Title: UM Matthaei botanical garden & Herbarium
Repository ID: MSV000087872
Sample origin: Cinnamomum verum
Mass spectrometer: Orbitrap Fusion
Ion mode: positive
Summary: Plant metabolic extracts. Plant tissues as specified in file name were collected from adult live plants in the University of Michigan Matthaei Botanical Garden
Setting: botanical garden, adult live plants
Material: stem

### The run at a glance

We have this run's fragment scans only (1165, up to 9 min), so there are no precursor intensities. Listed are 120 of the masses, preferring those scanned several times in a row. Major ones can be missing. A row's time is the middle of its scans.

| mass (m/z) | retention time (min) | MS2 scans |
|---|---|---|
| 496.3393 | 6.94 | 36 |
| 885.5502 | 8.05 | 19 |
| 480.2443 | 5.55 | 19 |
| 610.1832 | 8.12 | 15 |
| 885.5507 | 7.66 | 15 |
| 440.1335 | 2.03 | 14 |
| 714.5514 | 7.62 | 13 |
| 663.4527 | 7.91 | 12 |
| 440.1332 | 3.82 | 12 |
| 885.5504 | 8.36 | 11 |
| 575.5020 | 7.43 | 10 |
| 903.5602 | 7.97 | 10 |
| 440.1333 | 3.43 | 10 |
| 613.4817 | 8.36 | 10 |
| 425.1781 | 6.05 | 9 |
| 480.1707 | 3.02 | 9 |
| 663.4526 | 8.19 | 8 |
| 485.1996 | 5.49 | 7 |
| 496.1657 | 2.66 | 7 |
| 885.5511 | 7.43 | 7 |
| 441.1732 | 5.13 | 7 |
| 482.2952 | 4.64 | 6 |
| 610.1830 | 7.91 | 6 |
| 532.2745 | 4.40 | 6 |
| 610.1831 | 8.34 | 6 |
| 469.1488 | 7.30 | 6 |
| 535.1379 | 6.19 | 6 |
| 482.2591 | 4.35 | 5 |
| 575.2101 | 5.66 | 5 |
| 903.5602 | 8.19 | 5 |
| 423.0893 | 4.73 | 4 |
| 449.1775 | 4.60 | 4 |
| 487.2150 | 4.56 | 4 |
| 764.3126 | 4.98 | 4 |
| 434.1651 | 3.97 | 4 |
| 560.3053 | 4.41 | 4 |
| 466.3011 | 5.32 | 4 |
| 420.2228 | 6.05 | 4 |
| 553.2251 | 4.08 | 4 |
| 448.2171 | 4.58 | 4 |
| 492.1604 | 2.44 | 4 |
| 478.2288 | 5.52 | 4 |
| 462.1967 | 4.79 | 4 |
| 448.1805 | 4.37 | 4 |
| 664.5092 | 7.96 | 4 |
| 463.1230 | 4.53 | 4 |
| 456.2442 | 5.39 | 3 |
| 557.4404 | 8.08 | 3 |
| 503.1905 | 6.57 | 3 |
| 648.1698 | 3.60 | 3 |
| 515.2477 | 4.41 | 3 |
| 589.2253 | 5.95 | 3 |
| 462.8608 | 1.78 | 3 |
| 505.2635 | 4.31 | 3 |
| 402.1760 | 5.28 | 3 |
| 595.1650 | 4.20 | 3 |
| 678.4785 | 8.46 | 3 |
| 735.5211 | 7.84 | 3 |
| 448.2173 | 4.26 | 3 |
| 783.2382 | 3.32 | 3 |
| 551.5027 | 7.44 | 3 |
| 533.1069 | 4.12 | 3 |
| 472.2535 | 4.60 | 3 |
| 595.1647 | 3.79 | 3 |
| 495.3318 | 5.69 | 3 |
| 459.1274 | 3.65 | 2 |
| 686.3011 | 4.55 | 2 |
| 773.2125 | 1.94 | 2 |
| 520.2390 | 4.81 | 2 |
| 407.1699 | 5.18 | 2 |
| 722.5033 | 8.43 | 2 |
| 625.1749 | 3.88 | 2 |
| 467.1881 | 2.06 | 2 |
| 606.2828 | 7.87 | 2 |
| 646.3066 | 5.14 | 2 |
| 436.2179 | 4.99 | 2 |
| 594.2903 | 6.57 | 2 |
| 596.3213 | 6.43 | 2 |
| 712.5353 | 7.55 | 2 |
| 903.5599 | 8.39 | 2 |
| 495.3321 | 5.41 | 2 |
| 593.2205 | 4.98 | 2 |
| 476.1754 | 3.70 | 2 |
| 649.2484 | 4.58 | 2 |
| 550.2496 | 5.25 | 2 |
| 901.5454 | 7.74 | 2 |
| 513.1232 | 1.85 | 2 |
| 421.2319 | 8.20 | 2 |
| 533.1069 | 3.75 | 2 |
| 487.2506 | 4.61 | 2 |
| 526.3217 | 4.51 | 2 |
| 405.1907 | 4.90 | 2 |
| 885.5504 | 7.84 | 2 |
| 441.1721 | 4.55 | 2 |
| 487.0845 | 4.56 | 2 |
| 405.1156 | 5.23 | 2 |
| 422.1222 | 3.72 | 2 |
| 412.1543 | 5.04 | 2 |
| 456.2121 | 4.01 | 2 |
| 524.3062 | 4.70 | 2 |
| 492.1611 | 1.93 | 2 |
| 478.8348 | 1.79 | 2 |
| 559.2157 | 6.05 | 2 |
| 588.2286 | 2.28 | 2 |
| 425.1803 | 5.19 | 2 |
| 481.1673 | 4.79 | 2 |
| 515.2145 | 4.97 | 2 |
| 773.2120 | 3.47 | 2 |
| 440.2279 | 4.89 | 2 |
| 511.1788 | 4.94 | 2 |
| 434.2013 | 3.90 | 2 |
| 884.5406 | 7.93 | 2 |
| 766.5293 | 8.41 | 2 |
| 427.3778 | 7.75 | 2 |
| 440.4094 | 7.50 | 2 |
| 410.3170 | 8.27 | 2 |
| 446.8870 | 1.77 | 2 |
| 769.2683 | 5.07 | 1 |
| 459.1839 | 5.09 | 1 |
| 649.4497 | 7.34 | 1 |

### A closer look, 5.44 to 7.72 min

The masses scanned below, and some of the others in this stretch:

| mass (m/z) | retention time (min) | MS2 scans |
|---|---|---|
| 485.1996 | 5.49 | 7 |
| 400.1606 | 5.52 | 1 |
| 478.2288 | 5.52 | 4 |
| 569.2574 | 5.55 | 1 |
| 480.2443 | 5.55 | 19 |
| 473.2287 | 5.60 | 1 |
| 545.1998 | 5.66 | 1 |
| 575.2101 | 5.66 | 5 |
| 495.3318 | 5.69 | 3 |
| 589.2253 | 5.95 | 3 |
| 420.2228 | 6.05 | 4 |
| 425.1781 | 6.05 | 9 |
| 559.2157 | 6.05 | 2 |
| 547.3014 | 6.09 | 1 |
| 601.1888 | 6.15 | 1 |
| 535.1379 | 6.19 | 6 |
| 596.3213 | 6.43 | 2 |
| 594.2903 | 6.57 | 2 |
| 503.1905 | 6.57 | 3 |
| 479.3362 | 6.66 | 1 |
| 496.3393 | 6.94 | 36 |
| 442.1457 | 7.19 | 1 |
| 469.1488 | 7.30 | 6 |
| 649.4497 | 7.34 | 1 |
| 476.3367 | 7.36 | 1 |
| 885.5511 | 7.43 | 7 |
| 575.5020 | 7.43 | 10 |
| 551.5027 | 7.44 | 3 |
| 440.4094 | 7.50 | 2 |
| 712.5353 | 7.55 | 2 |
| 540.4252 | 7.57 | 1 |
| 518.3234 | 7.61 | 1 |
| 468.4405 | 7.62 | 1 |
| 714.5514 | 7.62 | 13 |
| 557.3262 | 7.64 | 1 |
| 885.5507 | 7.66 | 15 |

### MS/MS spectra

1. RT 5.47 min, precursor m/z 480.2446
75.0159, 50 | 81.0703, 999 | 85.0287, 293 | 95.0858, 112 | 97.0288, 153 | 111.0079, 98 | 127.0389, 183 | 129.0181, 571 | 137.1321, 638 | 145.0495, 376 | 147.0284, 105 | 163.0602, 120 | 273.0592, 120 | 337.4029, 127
Likely formula C21H34O11 ([M+NH4]+, ion C21H38NO11+). (p = 0.96).
Annotated peaks:
163.0602: C6H11O5+
147.0284: C5H7O5+
145.0495: C6H9O4+
137.1321: C10H17+
129.0181: C5H5O4+
127.0389: C6H7O3+
111.0079: C5H3O3+
97.0288: C5H5O2+
95.0858: C7H11+
85.0287: C4H5O2+
81.0703: C6H9+

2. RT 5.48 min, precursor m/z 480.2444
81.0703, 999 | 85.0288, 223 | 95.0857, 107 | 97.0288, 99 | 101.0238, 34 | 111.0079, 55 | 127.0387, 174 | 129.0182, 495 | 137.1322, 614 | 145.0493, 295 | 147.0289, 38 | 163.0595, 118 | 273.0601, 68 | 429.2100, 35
Likely formula C21H34O11 ([M+NH4]+, ion C21H38NO11+). (p = 0.96).
Annotated peaks:
163.0595: C6H11O5+
145.0493: C6H9O4+
137.1322: C10H17+
129.0182: C5H5O4+
127.0387: C6H7O3+
111.0079: C5H3O3+
97.0288: C5H5O2+
95.0857: C7H11+
85.0288: C4H5O2+
81.0703: C6H9+

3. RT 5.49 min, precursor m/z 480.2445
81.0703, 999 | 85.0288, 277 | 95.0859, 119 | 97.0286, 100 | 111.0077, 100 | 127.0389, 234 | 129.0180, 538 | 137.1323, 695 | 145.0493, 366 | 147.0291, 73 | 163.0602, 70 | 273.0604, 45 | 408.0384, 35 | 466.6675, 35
Likely formula C21H34O11 ([M+NH4]+, ion C21H38NO11+). (p = 0.96).
Annotated peaks:
163.0602: C6H11O5+
147.0291: C5H7O5+
145.0493: C6H9O4+
137.1323: C10H17+
129.0180: C5H5O4+
127.0389: C6H7O3+
111.0077: C5H3O3+
97.0286: C5H5O2+
95.0859: C7H11+
85.0288: C4H5O2+
81.0703: C6H9+

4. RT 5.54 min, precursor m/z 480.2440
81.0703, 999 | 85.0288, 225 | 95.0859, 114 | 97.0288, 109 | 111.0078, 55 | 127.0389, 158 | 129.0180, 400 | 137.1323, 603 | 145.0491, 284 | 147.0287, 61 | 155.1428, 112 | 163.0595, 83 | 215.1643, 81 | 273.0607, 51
Likely formula C21H34O11 ([M+NH4]+, ion C21H38NO11+). (p = 0.96).
Annotated peaks:
215.1643: C12H23O3+
163.0595: C6H11O5+
155.1428: C10H19O+
147.0287: C5H7O5+
145.0491: C6H9O4+
137.1323: C10H17+
129.0180: C5H5O4+
127.0389: C6H7O3+
111.0078: C5H3O3+
97.0288: C5H5O2+
95.0859: C7H11+
85.0288: C4H5O2+
81.0703: C6H9+

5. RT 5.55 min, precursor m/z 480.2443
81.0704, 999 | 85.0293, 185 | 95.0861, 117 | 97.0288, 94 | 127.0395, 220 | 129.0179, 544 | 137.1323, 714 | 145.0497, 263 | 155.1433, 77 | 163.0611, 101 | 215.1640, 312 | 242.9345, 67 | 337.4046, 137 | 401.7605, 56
Likely formula C21H34O11 ([M+NH4]+, ion C21H38NO11+). (p = 0.94).
Annotated peaks:
215.1640: C12H23O3+
163.0611: C6H11O5+
155.1433: C10H19O+
145.0497: C6H9O4+
137.1323: C10H17+
129.0179: C5H5O4+
127.0395: C6H7O3+
97.0288: C5H5O2+
95.0861: C7H11+
85.0293: C4H5O2+
81.0704: C6H9+

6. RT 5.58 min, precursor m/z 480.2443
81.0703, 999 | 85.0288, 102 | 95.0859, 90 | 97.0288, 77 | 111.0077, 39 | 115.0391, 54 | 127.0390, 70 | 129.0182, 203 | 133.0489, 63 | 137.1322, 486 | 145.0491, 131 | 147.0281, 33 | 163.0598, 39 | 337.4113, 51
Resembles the [M+NH4]+ spectrum of Linalyl beta-vicianoside (C=CC(C)(CCC=C(C)C)OC1OC(COC2OCC(O)C(O)C2O)C(O)C(O)C1O, m/z 466.2647); the precursor differs by +O -H2. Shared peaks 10, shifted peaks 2. Likely C21H34O11, observed as [M+NH4]+. The scaffold is a hypothesis.
Annotated peaks:
163.0598: C6H11O5+
147.0281: C5H7O5+
145.0491: C6H9O4+
137.1322: C10H17+
133.0489: C5H9O4+
129.0182: C5H5O4+
127.0390: C6H7O3+
115.0391: C5H7O3+
111.0077: C5H3O3+
97.0288: C5H5O2+
95.0859: C7H11+
85.0288: C4H5O2+
81.0703: C6H9+

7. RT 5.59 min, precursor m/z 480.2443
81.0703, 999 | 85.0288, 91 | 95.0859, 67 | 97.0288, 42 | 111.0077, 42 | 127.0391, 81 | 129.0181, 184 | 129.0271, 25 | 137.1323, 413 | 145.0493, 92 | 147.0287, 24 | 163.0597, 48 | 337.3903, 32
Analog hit: Linalyl beta-vicianoside | C=CC(C)(CCC=C(C)C)OC1OC(COC2OCC(O)C(O)C2O)C(O)C(O)C1O | [M+NH4]+ | delta +13.9793 | +O -H2. 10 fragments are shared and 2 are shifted. Likely C21H34O11, observed as [M+NH4]+. Treat the relationship as a lead only.
Annotated peaks:
163.0597: C6H11O5+
147.0287: C5H7O5+
145.0493: C6H9O4+
137.1323: C10H17+
129.0181: C5H5O4+
127.0391: C6H7O3+
111.0077: C5H3O3+
97.0288: C5H5O2+
95.0859: C7H11+
85.0288: C4H5O2+
81.0703: C6H9+

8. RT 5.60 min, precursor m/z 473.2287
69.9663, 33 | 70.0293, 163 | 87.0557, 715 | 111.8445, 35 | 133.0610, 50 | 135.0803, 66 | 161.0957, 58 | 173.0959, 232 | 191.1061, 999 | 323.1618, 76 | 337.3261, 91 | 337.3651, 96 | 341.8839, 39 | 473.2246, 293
Low-mass fragments fit 173.0959 C12H13O+, 135.0803 C9H11O+, 87.0557 C3H7N2O+, 70.0293 C3H4NO+. Formula: undetermined. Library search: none.

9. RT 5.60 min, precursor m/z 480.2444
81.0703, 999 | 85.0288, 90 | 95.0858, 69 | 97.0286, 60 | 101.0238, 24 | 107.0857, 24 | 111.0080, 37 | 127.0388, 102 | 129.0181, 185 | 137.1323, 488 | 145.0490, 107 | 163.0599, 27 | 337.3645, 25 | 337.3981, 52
Likely formula C21H34O11 ([M+NH4]+, ion C21H38NO11+). (p = 0.95).
Annotated peaks:
145.0490: C6H9O4+
137.1323: C10H17+
129.0181: C5H5O4+
127.0388: C6H7O3+
97.0286: C5H5O2+
95.0858: C7H11+
85.0288: C4H5O2+
81.0703: C6H9+

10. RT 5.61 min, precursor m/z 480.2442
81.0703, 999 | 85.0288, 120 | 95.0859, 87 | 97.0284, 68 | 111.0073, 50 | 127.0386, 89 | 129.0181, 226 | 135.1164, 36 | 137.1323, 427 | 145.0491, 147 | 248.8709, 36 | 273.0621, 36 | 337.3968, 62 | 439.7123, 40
Likely formula C21H34O11 ([M+NH4]+, ion C21H38NO11+). (p = 0.95).
Annotated peaks:
145.0491: C6H9O4+
137.1323: C10H17+
129.0181: C5H5O4+
127.0386: C6H7O3+
111.0073: C5H3O3+
97.0284: C5H5O2+
95.0859: C7H11+
85.0288: C4H5O2+
81.0703: C6H9+

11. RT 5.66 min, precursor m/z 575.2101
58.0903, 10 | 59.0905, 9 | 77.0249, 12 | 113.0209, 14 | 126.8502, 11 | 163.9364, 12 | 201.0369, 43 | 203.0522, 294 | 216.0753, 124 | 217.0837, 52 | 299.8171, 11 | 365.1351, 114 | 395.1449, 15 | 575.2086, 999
Likely formula C27H36O12 ([M+Na]+, ion C27H36NaO12+). (p = 0.96).
Ranked candidates for C27H36O12 [M+Na]+:
C=CCc1cc(OC)c(OC(CO)C(OC2OC(CO)C(O)C(O)C2O)c2ccc(O)c(OC)c2)c(OC)c1 (in silico), p=0.13
COCC=Cc1ccc(OC(CO)C(OC2OC(CO)C(O)C(O)C2O)c2ccc(O)c(OC)c2)c(OC)c1 (in silico), p=0.08
other, p=0.79
Annotated peaks:
575.2086: precursor
217.0837: C11H14NaO3+
216.0753: C11H13NaO3+•
203.0522: C6H12NaO6+
201.0369: C6H10NaO6+
113.0209: C3H6NaO3+

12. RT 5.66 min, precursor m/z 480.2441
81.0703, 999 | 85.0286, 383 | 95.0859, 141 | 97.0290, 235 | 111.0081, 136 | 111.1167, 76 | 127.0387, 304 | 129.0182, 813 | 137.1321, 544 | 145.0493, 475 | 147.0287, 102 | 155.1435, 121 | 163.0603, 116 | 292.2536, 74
Likely formula C21H34O11 ([M+NH4]+, ion C21H38NO11+). (p = 0.96).
Annotated peaks:
163.0603: C6H11O5+
155.1435: C10H19O+
147.0287: C5H7O5+
145.0493: C6H9O4+
137.1321: C10H17+
129.0182: C5H5O4+
127.0387: C6H7O3+
111.1167: C8H15+
111.0081: C5H3O3+
97.0290: C5H5O2+
95.0859: C7H11+
85.0286: C4H5O2+
81.0703: C6H9+

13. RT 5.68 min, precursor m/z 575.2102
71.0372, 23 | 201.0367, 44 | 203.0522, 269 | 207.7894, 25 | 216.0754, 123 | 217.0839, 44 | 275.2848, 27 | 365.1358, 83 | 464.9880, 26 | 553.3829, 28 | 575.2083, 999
Likely formula C27H36O12 ([M+Na]+, ion C27H36NaO12+). (p = 0.95).
Ranked candidates for C27H36O12 [M+Na]+:
C=CCc1cc(OC)c(OC(CO)C(OC2OC(CO)C(O)C(O)C2O)c2ccc(O)c(OC)c2)c(OC)c1 (in silico), p=0.13
COCC=Cc1ccc(OC(CO)C(OC2OC(CO)C(O)C(O)C2O)c2ccc(O)c(OC)c2)c(OC)c1 (in silico), p=0.08
other, p=0.79
Annotated peaks:
575.2083: precursor
365.1358: C20H22NaO5+
217.0839: C11H14NaO3+
216.0754: C11H13NaO3+•
203.0522: C6H12NaO6+
201.0367: C6H10NaO6+

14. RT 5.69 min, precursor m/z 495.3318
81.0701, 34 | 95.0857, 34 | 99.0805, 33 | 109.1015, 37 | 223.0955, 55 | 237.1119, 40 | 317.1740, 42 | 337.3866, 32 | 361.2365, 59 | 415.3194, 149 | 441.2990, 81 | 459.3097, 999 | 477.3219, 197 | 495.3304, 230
Ion formula probably C28H47O7+. (p = 0.68).
Annotated peaks:
495.3304: precursor
477.3219: C28H45O6+ (loss of H2O)
459.3097: C28H43O5+ (loss of 2 H2O)
237.1119: C13H17O4+

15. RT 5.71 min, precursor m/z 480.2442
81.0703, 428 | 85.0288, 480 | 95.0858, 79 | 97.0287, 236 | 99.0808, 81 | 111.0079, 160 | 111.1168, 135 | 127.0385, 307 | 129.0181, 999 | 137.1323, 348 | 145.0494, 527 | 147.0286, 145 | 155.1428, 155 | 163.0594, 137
Likely formula C21H34O11 ([M+NH4]+, ion C21H38NO11+). (p = 0.95).
Annotated peaks:
163.0594: C6H11O5+
155.1428: C10H19O+
147.0286: C5H7O5+
145.0494: C6H9O4+
137.1323: C10H17+
129.0181: C5H5O4+
127.0385: C6H7O3+
111.1168: C8H15+
111.0079: C5H3O3+
99.0808: C6H11O+
97.0287: C5H5O2+
95.0858: C7H11+
85.0288: C4H5O2+
81.0703: C6H9+

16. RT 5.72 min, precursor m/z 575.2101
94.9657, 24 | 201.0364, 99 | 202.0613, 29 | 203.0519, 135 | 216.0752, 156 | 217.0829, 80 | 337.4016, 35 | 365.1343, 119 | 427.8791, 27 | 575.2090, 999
Likely formula C27H36O12 ([M+Na]+, ion C27H36NaO12+). (p = 0.95).
Ranked candidates for C27H36O12 [M+Na]+:
C=CCc1cc(OC)c(OC(CO)C(OC2OC(CO)C(O)C(O)C2O)c2ccc(O)c(OC)c2)c(OC)c1 (in silico), p=0.13
COCC=Cc1ccc(OC(CO)C(OC2OC(CO)C(O)C(O)C2O)c2ccc(O)c(OC)c2)c(OC)c1 (in silico), p=0.08
other, p=0.79
Annotated peaks:
575.2090: precursor
217.0829: C11H14NaO3+
216.0752: C11H13NaO3+•
203.0519: C6H12NaO6+
201.0364: C6H10NaO6+

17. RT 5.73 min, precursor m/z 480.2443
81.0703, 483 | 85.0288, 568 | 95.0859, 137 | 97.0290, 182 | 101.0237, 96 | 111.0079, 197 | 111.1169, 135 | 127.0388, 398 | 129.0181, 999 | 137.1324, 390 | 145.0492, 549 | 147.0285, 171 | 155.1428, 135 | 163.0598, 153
Likely formula C21H34O11 ([M+NH4]+, ion C21H38NO11+). (p = 0.95).
Annotated peaks:
163.0598: C6H11O5+
155.1428: C10H19O+
147.0285: C5H7O5+
145.0492: C6H9O4+
137.1324: C10H17+
129.0181: C5H5O4+
127.0388: C6H7O3+
111.1169: C8H15+
111.0079: C5H3O3+
101.0237: C4H5O3+
97.0290: C5H5O2+
95.0859: C7H11+
85.0288: C4H5O2+
81.0703: C6H9+

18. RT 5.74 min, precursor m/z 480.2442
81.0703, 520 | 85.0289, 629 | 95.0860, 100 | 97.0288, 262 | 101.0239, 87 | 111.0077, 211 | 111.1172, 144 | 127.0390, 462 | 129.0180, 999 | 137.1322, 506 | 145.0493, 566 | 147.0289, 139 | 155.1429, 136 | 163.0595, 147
Likely formula C21H34O11 ([M+NH4]+, ion C21H38NO11+). (p = 0.95).
Annotated peaks:
163.0595: C6H11O5+
155.1429: C10H19O+
147.0289: C5H7O5+
145.0493: C6H9O4+
137.1322: C10H17+
129.0180: C5H5O4+
127.0390: C6H7O3+
111.1172: C8H15+
111.0077: C5H3O3+
101.0239: C4H5O3+
97.0288: C5H5O2+
95.0860: C7H11+
85.0289: C4H5O2+
81.0703: C6H9+

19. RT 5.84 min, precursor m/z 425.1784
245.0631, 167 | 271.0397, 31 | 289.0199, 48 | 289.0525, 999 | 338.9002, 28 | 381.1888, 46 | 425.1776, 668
Likely formula C19H30O9 ([M+Na]+, ion C19H30NaO9+). (p = 0.99).
Annotated peaks:
425.1776: precursor
381.1888: C18H30NaO7+ (loss of CO2)
289.0525: C9H14NaO9+
245.0631: C8H14NaO7+

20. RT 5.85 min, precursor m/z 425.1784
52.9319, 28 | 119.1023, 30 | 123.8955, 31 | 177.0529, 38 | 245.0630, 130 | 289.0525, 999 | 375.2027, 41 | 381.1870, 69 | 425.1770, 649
Likely formula C19H30O9 ([M+Na]+, ion C19H30NaO9+). (p = 0.98).
Annotated peaks:
425.1770: precursor
289.0525: C9H14NaO9+
245.0630: C8H14NaO7+

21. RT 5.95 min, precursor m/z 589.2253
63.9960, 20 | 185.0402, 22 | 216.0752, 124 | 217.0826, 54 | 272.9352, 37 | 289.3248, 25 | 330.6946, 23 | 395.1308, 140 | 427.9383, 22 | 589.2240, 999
Likely formula C28H38O12 ([M+Na]+, ion C28H38NaO12+). This scan alone may not settle the call. (p = 0.93).
Annotated peaks:
589.2240: precursor
395.1308: C17H24NaO9+
216.0752: C11H13NaO3+•

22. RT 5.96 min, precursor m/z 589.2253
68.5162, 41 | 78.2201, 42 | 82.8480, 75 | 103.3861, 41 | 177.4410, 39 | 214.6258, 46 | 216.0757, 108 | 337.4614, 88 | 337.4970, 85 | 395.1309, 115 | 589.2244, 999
Composition C28H38NaO12+; not identified further. This scan alone may not settle the call.

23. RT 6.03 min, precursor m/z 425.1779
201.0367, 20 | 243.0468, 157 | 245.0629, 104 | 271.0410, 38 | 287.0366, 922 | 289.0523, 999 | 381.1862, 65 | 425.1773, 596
Likely formula C19H30O9 ([M+Na]+, ion C19H30NaO9+). (p = 0.98).
Ranked candidates for C19H30O9 [M+Na]+:
C=CC(C)(CCC=C(C)C)OC1OC(COC(=O)CC(=O)O)C(O)C(O)C1O, p=0.49
CC(C)=CCCC(C)=CCOC1OC(COC(=O)CC(=O)O)C(O)C(O)C1O, p=0.18
other, p=0.33
Annotated peaks:
425.1773: precursor
289.0523: C9H14NaO9+
245.0629: C8H14NaO7+
243.0468: C8H12NaO7+

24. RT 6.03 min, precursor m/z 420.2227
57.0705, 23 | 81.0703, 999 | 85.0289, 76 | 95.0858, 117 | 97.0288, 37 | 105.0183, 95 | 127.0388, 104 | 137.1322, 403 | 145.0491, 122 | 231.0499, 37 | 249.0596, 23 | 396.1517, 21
Elutes with scan 19, and the two masses fit one molecule, C19H30O9, as [M+Na]+ there and [M+NH4]+ here. That would make the ion C19H34NO9+.
Ranked candidates for C19H30O9 [M+NH4]+:
C=CC(C)(CCC=C(C)C)OC1OC(COC(=O)CC(=O)O)C(O)C(O)C1O, p=0.44
CC(C)=CCCC(C)=CCOC1OC(COC(=O)CC(=O)O)C(O)C(O)C1O, p=0.33
other, p=0.23
Annotated peaks:
145.0491: C6H9O4+
137.1322: C10H17+
127.0388: C6H7O3+
105.0183: C3H5O4+
95.0858: C7H11+
85.0289: C4H5O2+
81.0703: C6H9+

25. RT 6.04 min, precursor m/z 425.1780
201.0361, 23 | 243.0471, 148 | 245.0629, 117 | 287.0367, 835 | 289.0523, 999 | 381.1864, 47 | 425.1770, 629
Likely formula C19H30O9 ([M+Na]+, ion C19H30NaO9+). (p = 0.98).
Ranked candidates for C19H30O9 [M+Na]+:
C=CC(C)(CCC=C(C)C)OC1OC(COC(=O)CC(=O)O)C(O)C(O)C1O, p=0.49
CC(C)=CCCC(C)=CCOC1OC(COC(=O)CC(=O)O)C(O)C(O)C1O, p=0.18
other, p=0.33
Annotated peaks:
425.1770: precursor
289.0523: C9H14NaO9+
287.0367: C9H12NaO9+
245.0629: C8H14NaO7+
243.0471: C8H12NaO7+

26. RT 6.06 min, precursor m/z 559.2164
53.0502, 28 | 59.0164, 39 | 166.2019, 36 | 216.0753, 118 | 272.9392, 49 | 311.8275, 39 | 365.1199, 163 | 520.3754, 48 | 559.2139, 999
Ion formula probably C27H36NaO11+. This scan alone may not settle the call.

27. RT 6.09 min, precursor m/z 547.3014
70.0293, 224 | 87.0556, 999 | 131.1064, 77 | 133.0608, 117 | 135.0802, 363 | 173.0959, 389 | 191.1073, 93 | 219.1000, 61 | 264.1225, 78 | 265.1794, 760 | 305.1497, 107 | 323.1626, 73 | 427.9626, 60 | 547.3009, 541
Low-mass fragments fit 173.0959 C12H13O+, 135.0802 C9H11O+, 131.1064 C7H15O2+, 87.0556 C3H7N2O+, 70.0293 C3H4NO+. Formula: undetermined. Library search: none.

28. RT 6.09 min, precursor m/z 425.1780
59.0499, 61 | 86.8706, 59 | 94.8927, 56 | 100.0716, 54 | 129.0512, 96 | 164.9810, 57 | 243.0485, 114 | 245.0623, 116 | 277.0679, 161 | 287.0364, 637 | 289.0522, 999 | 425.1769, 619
Likely formula C19H30O9 ([M+Na]+, ion C19H30NaO9+).

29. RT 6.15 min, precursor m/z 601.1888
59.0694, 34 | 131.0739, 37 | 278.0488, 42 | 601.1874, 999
Composition C28H34NaO13+; not identified further. Another ion of the same compound would help confirm this.

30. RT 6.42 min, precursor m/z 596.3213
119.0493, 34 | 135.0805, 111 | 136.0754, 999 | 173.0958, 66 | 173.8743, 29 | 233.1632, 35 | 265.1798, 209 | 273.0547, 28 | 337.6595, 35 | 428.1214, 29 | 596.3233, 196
Ranked ion formulas (unconfirmed): C34H46NO8+ 0.78. The first would be C34H45NO8 as [M+H]+. Assuming C34H46NO8+: assigned product ions: 265.1798 C16H25O3+, 173.0958 C12H13O+, 136.0754 C8H10NO+, 135.0805 C9H11O+. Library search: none.

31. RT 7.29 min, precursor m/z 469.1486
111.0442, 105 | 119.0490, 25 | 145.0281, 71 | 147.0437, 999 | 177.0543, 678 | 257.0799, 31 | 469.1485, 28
Composition C25H25O9+; not identified further. (p = 0.99). Class: Cinnamic acids and derivatives.
Annotated peaks:
469.1485: precursor
177.0543: C10H9O3+
147.0437: C9H7O2+
145.0281: C9H5O2+
111.0442: C6H7O2+

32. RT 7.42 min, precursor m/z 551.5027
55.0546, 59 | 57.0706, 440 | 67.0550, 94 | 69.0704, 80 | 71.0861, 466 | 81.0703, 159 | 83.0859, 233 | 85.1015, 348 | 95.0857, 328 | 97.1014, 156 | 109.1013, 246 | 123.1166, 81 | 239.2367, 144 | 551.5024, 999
Ion formula probably C35H67O4+.
Annotated peaks:
551.5024: precursor
239.2367: C16H31O+
123.1166: C9H15+
109.1013: C8H13+
97.1014: C7H13+
95.0857: C7H11+
85.1015: C6H13+
83.0859: C6H11+
81.0703: C6H9+
71.0861: C5H11+
69.0704: C5H9+
67.0550: C5H7+
57.0706: C4H9+
55.0546: C4H7+

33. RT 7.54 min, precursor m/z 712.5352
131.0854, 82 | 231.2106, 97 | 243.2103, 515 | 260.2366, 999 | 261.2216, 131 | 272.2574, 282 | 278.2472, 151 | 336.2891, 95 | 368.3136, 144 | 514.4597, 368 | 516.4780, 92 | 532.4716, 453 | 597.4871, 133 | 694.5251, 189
A weak lead: HexCer 34:3;O3, C40H73NO9, [M+H]+. (p = 0.58).
Annotated peaks:
694.5251: C40H72NO8+ (loss of H2O)
597.4871: C39H65O4+
532.4716: C34H62NO3+
516.4780: C34H62NO2+
336.2891: C21H38NO2+
278.2472: C18H32NO+
261.2216: C18H29O+
260.2366: C18H30N+
243.2103: C18H27+
231.2106: C17H27+
131.0854: C10H11+

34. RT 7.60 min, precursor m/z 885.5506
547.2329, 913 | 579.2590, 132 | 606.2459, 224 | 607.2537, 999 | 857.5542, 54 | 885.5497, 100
Ion formula probably C55H73N4O6+.

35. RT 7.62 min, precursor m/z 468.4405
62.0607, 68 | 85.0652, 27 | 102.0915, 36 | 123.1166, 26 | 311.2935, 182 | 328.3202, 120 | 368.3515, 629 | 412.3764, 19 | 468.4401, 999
Composition C29H58NO3+; not identified further.

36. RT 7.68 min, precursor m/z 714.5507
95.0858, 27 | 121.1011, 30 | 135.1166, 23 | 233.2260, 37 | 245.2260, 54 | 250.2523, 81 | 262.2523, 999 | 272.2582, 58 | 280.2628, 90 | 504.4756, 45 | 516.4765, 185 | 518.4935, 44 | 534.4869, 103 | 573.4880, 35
A weak lead: HexCer 34:2;O3, C40H75NO9, [M+H]+. (p = 0.63).
Annotated peaks:
518.4935: C34H64NO2+
516.4765: C34H62NO2+
272.2582: C16H34NO2+
262.2523: C18H32N+
250.2523: C17H32N+
245.2260: C18H29+

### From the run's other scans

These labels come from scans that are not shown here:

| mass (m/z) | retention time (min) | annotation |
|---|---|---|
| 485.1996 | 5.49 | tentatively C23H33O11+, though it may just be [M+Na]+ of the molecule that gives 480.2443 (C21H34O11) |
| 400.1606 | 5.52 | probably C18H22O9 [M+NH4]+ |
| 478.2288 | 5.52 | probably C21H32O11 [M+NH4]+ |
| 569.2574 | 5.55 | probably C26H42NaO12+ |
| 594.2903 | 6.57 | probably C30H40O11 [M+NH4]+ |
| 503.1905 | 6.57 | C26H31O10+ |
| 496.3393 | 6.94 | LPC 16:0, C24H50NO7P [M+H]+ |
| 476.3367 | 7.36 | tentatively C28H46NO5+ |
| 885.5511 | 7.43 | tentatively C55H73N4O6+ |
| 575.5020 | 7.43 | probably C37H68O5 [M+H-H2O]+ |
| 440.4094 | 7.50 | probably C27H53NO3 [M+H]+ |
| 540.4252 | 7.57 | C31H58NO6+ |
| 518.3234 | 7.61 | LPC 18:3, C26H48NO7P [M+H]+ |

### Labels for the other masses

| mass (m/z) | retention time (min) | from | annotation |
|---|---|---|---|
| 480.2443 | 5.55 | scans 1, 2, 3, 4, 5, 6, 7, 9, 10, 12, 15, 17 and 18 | probably C21H34O11 [M+NH4]+ |
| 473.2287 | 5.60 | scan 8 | unassigned |
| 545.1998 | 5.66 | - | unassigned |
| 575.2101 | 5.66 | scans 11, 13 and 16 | probably C27H36O12 [M+Na]+ |
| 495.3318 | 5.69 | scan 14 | tentatively C28H47O7+ |
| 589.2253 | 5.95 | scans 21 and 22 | probably C28H38O12 [M+Na]+ |
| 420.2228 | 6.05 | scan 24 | probably C19H30O9 [M+NH4]+ |
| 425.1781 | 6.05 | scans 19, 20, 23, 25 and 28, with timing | probably [M+Na]+ of the molecule that gives 420.2228 (C19H30O9) |
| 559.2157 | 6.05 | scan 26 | tentatively C27H36NaO11+ |
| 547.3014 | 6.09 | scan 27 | unassigned |
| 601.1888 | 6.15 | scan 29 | probably C28H34NaO13+ |
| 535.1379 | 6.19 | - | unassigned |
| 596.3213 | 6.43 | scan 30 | unassigned |
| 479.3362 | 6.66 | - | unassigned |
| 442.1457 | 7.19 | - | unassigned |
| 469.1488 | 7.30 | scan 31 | C25H25O9+ |
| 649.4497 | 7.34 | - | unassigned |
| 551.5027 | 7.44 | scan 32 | tentatively C35H67O4+ |
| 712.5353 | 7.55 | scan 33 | tentatively HexCer 34:3;O3, C40H73NO9 [M+H]+ |
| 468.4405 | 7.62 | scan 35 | probably C29H58NO3+ |
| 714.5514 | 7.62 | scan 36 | tentatively HexCer 34:2;O3, C40H75NO9 [M+H]+ |
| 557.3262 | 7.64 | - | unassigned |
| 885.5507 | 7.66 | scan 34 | tentatively C55H73N4O6+ |

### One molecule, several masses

- At 6.05 min, 2 masses probably come from one molecule, C19H30O9: 420.2228 [M+NH4]+ and 425.1781 [M+Na]+.